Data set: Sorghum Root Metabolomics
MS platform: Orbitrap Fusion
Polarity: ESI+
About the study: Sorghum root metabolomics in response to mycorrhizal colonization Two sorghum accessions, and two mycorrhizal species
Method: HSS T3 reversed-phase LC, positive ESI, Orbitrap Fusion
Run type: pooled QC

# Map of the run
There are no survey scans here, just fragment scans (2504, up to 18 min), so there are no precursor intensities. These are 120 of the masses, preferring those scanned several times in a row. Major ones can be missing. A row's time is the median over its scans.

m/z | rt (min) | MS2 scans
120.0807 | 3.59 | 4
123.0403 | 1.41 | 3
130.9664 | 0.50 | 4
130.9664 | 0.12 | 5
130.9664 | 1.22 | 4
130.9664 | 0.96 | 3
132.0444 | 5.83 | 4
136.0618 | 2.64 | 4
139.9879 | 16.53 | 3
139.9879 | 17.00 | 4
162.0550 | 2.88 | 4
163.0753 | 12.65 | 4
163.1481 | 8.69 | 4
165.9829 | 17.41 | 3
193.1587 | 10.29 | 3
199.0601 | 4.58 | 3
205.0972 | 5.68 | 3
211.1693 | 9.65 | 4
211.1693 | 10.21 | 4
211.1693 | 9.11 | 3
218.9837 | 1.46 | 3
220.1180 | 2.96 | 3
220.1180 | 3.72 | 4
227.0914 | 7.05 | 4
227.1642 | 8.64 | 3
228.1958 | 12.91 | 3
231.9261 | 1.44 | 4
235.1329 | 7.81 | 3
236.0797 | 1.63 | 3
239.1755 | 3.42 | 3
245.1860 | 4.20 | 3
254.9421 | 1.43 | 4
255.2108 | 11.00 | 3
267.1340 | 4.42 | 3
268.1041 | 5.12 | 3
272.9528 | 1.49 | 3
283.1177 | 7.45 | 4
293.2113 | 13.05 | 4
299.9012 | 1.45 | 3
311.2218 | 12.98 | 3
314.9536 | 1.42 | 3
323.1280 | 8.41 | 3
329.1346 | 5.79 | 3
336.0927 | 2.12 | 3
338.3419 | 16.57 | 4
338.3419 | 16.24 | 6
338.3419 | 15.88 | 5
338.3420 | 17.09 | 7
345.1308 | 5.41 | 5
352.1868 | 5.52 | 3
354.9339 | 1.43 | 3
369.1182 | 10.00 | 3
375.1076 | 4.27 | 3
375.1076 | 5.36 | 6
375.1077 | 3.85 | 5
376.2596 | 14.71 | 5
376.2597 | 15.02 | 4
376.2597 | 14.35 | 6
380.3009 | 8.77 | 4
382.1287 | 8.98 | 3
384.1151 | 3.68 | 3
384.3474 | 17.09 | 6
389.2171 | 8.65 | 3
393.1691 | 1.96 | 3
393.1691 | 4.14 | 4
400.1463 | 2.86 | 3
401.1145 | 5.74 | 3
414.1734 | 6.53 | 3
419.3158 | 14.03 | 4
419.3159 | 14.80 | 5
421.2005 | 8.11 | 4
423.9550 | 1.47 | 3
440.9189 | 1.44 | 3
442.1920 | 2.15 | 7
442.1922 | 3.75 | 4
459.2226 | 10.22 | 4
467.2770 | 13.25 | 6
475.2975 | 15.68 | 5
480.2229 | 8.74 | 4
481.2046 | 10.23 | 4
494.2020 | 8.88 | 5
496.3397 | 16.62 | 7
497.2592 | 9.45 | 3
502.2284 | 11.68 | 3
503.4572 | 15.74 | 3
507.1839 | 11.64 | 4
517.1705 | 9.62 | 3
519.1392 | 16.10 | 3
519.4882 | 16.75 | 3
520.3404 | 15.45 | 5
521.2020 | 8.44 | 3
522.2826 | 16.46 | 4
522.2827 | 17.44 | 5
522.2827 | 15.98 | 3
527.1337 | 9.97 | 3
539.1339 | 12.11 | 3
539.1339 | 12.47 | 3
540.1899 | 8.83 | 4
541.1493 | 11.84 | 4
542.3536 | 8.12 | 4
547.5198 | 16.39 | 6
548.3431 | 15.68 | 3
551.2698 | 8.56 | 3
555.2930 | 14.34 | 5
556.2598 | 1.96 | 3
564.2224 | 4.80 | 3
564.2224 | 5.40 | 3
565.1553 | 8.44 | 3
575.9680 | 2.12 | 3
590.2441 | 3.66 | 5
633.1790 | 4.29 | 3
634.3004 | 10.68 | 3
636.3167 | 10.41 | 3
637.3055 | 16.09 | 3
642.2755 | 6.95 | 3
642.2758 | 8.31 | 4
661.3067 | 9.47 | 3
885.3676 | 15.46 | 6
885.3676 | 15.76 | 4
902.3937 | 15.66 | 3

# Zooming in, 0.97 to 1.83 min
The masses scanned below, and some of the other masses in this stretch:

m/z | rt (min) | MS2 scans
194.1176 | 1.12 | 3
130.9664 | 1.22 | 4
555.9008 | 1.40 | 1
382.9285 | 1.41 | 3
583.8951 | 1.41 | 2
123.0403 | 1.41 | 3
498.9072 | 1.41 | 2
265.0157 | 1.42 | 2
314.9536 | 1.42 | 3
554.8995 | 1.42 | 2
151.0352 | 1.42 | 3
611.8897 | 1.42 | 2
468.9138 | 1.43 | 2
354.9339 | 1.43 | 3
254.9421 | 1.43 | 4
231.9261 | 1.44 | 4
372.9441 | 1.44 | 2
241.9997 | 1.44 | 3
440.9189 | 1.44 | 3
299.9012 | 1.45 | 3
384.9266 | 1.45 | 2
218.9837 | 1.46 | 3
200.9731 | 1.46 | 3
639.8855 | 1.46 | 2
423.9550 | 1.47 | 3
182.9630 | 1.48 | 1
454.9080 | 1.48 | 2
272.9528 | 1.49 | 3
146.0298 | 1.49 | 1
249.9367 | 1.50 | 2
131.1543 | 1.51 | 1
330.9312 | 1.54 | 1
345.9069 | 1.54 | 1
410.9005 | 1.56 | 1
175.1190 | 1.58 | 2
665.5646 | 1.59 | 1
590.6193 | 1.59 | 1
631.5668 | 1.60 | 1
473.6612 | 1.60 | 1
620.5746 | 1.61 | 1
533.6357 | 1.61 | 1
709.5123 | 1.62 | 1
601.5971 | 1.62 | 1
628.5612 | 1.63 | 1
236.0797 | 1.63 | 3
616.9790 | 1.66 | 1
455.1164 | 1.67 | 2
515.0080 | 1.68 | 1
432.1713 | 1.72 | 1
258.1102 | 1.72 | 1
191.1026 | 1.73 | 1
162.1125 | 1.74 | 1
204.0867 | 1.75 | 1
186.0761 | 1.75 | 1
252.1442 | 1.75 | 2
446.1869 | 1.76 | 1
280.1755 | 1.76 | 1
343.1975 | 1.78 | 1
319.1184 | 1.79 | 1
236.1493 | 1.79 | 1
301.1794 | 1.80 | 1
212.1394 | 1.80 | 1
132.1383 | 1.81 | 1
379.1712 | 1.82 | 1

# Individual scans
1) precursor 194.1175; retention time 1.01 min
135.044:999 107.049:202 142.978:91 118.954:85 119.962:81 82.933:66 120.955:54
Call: Composition C11H16NO2+; not identified further. (p = 0.99).
Peaks: 135.044 C8H7O2+ (C3H9N lost) | 107.049 C7H7O+ (C4H9NO lost)

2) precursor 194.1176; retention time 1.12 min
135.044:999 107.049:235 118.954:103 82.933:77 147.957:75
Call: Composition C11H16NO2+; not identified further. (p = 0.99).
Peaks: 135.044 C8H7O2+ (C3H9N lost) | 107.049 C7H7O+ (C4H9NO lost)

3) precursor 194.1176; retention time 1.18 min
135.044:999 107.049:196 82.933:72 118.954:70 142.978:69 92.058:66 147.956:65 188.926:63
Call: Composition C11H16NO2+; not identified further. (p = 0.99).
Peaks: 135.044 C8H7O2+ (C3H9N lost) | 107.049 C7H7O+ (C4H9NO lost)

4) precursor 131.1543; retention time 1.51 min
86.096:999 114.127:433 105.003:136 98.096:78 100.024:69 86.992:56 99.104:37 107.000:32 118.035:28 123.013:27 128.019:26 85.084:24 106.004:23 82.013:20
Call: Likely formula C7H18N2 ([M+H]+, ion C7H19N2+). (p = 0.84).
Peaks: 114.127 C7H16N+ (NH3 lost) | 86.096 C5H12N+ (C2H7N lost)

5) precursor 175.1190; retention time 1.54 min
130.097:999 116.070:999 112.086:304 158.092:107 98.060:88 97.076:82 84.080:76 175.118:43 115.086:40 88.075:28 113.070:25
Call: Arginine, NC(N)=NCCCC(N)C(=O)O; C6H14N4O2, [M+H]+. No standard was run. (p = 0.91).
Peaks: 175.118 precursor | 158.092 C6H12N3O2+ (NH3 lost) | 130.097 C5H12N3O+ (CH3NO lost) | 116.070 C5H10NO2+ (*CCCC(N)C(=O)O) | 115.086 C5H11N2O+ (CH4N2O lost) | 112.086 C5H10N3+ (CH5NO2 lost) | 98.060 C5H8NO+ (CH7N3O lost) | 97.076 C5H9N2+ (CH6N2O2 lost) | 84.080 C5H10N+ (CH5N3O2 lost)
Candidates for C6H14N4O2 [M+H]+, with the chance of each: Arginine, NC(N)=NCCCC(N)C(=O)O 91% | none of these 9%

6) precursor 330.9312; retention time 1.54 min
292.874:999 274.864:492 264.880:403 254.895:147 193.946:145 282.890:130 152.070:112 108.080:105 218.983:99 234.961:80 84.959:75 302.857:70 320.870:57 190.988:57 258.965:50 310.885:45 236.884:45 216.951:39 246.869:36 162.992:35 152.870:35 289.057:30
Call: Likely inorganic or metal-containing ion. (p = 0.80)

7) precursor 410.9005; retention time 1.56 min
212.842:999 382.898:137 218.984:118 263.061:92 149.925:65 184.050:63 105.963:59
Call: Likely inorganic or metal-containing ion. (p = 0.65)

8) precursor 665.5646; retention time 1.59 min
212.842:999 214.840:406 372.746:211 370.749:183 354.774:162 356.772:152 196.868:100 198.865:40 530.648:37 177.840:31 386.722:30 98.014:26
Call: Likely inorganic or metal-containing ion. (p = 0.80)

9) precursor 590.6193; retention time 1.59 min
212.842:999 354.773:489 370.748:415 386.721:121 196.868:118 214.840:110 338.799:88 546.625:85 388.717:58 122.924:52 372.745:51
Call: Likely inorganic or metal-containing ion. (p = 0.65)

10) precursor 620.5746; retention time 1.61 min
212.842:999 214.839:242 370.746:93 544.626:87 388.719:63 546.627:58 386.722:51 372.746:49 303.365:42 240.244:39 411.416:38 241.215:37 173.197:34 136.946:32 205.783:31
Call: Likely inorganic or metal-containing ion. (p = 0.65)

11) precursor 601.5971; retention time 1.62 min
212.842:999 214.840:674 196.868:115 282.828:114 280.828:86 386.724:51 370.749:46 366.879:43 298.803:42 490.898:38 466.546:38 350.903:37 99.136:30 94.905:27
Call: Likely inorganic or metal-containing ion. (p = 0.65)

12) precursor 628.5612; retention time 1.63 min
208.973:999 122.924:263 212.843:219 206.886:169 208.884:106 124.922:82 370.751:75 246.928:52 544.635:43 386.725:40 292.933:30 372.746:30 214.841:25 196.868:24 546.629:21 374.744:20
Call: Likely inorganic or metal-containing ion. (p = 0.65)

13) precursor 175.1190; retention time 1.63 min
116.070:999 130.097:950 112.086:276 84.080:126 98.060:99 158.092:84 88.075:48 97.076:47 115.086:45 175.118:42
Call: Arginine, NC(N)=NCCCC(N)C(=O)O; C6H14N4O2, [M+H]+. No standard was run. (p = 0.91).
Peaks: 175.118 precursor | 158.092 C6H12N3O2+ (NH3 lost) | 130.097 C5H12N3O+ (CH3NO lost) | 116.070 C5H10NO2+ (*CCCC(N)C(=O)O) | 115.086 C5H11N2O+ (CH4N2O lost) | 112.086 C5H10N3+ (CH5NO2 lost) | 98.060 C5H8NO+ (CH7N3O lost) | 97.076 C5H9N2+ (CH6N2O2 lost) | 88.075 C4H10NO+ (C2H5N3O lost) | 84.080 C5H10N+ (CH5N3O2 lost)
Candidates for C6H14N4O2 [M+H]+, with the chance of each: Arginine, NC(N)=NCCCC(N)C(=O)O 91% | none of these 9%

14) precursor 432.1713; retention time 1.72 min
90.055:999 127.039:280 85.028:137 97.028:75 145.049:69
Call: Ion formula probably C15H30NO13+. This ion alone may not settle the call. (p = 0.84).
Peaks: 145.049 C6H9O4+ | 127.039 C6H7O3+ | 97.028 C5H5O2+ | 90.055 C3H8NO2+ | 85.028 C4H5O2+

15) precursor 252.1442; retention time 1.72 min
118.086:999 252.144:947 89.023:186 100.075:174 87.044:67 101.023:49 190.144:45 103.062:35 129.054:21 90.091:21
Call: Ion formula probably C10H22NO6+. (p = 0.60).
Peaks: 252.144 precursor | 190.144 C9H20NO3+ (CH2O3 lost) | 118.086 C5H12NO2+ | 101.023 C4H5O3+ | 100.075 C5H10NO+ | 89.023 C3H5O3+ | 87.044 C4H7O2+

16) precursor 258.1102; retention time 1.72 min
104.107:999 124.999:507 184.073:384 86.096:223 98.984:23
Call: Level 2: Glycero-3-phosphocholine | C8H20NO6P | [M+H]+ | [O-]P(=O)(OCC[N+](C)(C)C)OCC(O)CO.
Peaks: 184.073 C5H15NO4P+ (C3H6O2 lost) | 124.999 C2H6O4P+ | 104.107 C5H14NO+ | 98.984 H4O4P+ | 86.096 C5H12N+

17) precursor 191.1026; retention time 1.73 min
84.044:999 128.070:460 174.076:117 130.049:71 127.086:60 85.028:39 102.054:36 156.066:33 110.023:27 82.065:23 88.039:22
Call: Likely formula C7H14N2O4 ([M+H]+, ion C7H15N2O4+). (p = 0.98).
Peaks: 174.076 C7H12NO4+ (NH3 lost) | 130.049 C5H8NO3+ (C2H7NO lost) | 128.070 C6H10NO2+ (CH5NO2 lost) | 127.086 C6H11N2O+ (CH2O2 + H2O lost) | 84.044 C4H6NO+
Candidates for C7H14N2O4 [M+H]+, with the chance of each: n5-(2-hydroxyethyl)-l-glutamine, NC(CCC(=O)NCCO)C(=O)O 41% | none of these 59%

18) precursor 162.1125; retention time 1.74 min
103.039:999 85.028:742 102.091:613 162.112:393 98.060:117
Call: Composition C7H16NO3+; not identified further. (p = 1.00). Likely class: Organonitrogen compounds.
Peaks: 162.112 precursor | 103.039 C4H7O3+ (C3H9N lost) | 102.091 C5H12NO+ (C2H4O2 lost) | 98.060 C5H8NO+ | 85.028 C4H5O2+

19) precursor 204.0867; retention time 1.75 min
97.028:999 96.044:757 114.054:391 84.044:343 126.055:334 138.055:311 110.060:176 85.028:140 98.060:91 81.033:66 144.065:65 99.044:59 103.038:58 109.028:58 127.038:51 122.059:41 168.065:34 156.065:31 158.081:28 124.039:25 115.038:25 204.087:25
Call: Composition C8H14NO5+; not identified further. (p = 1.00).
Peaks: 204.087 precursor | 144.065 C6H10NO3+ (C2H4O2 lost) | 138.055 C7H8NO2+ | 127.038 C6H7O3+ (C2H7NO2 lost) | 126.055 C6H8NO2+ (C2H6O3 lost) | 122.059 C7H8NO+ | 114.054 C5H8NO2+ (C3H6O3 lost) | 110.060 C6H8NO+ (C2H6O4 lost) | 109.028 C6H5O2+ | 103.038 C4H7O3+ | 99.044 C5H7O2+ | 98.060 C5H8NO+ | 97.028 C5H5O2+ | 96.044 C5H6NO+ | 85.028 C4H5O2+ | 84.044 C4H6NO+ | 81.033 C5H5O+

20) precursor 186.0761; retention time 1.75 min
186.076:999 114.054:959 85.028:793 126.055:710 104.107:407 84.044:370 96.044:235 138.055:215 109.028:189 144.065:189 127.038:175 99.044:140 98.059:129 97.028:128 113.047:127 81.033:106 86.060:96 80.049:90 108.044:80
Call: Composition C8H12NO4+; not identified further. (p = 1.00).
Peaks: 186.076 precursor | 144.065 C6H10NO3+ (C2H2O lost) | 138.055 C7H8NO2+ (CH4O2 lost) | 127.038 C6H7O3+ (C2H5NO lost) | 126.055 C6H8NO2+ (C2H4O2 lost) | 114.054 C5H8NO2+ (C3H4O2 lost) | 109.028 C6H5O2+ (C2H7NO2 lost) | 108.044 C6H6NO+ (C2H6O3 lost) | 99.044 C5H7O2+ (C3H5NO2 lost) | 98.059 C5H8NO+ (C3H4O3 lost) | 97.028 C5H5O2+ (C3H7NO2 lost) | 96.044 C5H6NO+ (C3H6O3 lost) | 86.060 C4H8NO+ | 85.028 C4H5O2+ | 84.044 C4H6NO+ | 81.033 C5H5O+ | 80.049 C5H6N+

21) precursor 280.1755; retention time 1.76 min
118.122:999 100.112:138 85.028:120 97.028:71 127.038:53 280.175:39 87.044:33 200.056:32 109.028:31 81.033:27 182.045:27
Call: Composition C12H26NO6+; not identified further. (p = 1.00).
Peaks: 280.175 precursor | 127.038 C6H7O3+ | 118.122 C6H16NO+ | 100.112 C6H14N+ | 97.028 C5H5O2+ | 85.028 C4H5O2+

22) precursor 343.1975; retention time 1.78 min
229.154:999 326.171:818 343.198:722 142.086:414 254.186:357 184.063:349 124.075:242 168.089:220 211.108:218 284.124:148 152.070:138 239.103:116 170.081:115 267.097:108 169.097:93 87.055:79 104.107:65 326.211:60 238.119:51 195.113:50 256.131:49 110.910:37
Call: Composition C15H27N4O5+; not identified further. (p = 0.94).
Peaks: 343.198 precursor | 254.186 C13H24N3O2+ (C2H3NO3 lost) | 229.154 C11H21N2O3+ | 211.108 C10H15N2O3+ | 195.113 C10H15N2O2+ | 184.063 C11H8N2O+• | 170.081 C8H12NO3+ | 169.097 C8H13N2O2+ | 168.089 C8H12N2O2+• | 152.070 C8H10NO2+ | 142.086 C7H12NO2+ | 124.075 C7H10NO+ | 104.107 C5H14NO+ | 87.055 C3H7N2O+

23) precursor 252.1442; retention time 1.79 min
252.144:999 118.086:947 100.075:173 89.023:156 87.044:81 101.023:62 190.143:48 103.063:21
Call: Ion formula probably C10H22NO6+. (p = 0.60).
Peaks: 252.144 precursor | 190.143 C9H20NO3+ (CH2O3 lost) | 118.086 C5H12NO2+ | 101.023 C4H5O3+ | 100.075 C5H10NO+ | 89.023 C3H5O3+ | 87.044 C4H7O2+

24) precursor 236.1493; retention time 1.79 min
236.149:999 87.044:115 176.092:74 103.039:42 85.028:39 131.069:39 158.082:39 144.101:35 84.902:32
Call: Likely formula C10H21NO5 ([M+H]+, ion C10H22NO5+). (p = 0.75).
Peaks: 236.149 precursor | 176.092 C7H14NO4+ (C3H8O lost) | 144.101 C7H14NO2+ (C3H8O3 lost) | 131.069 C6H11O3+ | 103.039 C4H7O3+ | 87.044 C4H7O2+ | 85.028 C4H5O2+

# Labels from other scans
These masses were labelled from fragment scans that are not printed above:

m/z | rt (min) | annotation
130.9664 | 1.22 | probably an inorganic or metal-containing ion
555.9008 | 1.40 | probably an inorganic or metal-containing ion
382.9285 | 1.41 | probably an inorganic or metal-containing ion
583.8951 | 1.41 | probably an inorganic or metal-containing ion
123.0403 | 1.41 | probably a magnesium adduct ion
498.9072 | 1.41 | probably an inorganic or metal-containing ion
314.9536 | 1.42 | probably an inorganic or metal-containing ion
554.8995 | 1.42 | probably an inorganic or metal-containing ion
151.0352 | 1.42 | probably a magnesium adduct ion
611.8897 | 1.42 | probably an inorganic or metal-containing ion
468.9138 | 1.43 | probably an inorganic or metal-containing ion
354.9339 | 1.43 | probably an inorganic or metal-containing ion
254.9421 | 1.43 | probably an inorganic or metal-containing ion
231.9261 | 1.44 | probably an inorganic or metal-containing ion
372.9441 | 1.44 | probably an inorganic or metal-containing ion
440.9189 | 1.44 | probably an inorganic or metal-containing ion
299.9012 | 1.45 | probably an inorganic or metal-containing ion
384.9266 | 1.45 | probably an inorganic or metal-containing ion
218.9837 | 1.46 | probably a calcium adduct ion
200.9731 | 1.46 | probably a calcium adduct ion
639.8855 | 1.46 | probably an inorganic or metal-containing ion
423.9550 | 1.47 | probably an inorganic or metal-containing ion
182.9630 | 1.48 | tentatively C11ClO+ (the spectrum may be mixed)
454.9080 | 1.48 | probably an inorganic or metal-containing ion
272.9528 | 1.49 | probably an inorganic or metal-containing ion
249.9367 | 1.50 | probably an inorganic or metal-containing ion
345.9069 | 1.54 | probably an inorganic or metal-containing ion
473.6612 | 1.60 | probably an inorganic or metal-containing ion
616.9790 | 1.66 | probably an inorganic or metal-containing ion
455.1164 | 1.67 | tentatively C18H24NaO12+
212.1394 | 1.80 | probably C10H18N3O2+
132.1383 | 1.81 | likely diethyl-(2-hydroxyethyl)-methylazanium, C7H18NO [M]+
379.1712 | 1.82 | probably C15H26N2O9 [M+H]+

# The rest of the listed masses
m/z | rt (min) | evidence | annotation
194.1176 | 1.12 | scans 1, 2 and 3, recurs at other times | C11H16NO2+ (perhaps background, or a peak's tail)
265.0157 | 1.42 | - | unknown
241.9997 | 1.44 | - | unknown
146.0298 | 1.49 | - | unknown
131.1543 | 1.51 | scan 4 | probably C7H18N2 [M+H]+
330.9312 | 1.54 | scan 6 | probably an inorganic or metal-containing ion
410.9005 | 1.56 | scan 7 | probably an inorganic or metal-containing ion
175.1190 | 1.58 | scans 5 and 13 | Arginine, C6H14N4O2 [M+H]+
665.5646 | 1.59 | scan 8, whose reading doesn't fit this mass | unknown
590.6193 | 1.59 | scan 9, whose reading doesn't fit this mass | unknown
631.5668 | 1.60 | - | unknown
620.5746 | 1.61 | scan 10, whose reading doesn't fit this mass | unknown
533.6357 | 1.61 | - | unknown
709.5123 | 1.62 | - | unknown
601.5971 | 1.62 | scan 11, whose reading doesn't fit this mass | unknown
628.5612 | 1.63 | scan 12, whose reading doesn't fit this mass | unknown
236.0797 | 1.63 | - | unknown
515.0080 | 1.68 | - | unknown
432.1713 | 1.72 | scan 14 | tentatively C15H30NO13+
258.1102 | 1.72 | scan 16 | putatively Glycero-3-phosphocholine, C8H20NO6P [M+H]+
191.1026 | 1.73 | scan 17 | probably C7H14N2O4 [M+H]+
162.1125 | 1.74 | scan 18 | C7H16NO3+
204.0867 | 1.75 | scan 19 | C8H14NO5+
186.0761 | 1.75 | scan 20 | C8H12NO4+
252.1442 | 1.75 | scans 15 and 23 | tentatively C10H22NO6+
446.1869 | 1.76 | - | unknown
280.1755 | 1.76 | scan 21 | C12H26NO6+
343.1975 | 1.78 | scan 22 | C15H27N4O5+
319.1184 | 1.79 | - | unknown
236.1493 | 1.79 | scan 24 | probably C10H21NO5 [M+H]+
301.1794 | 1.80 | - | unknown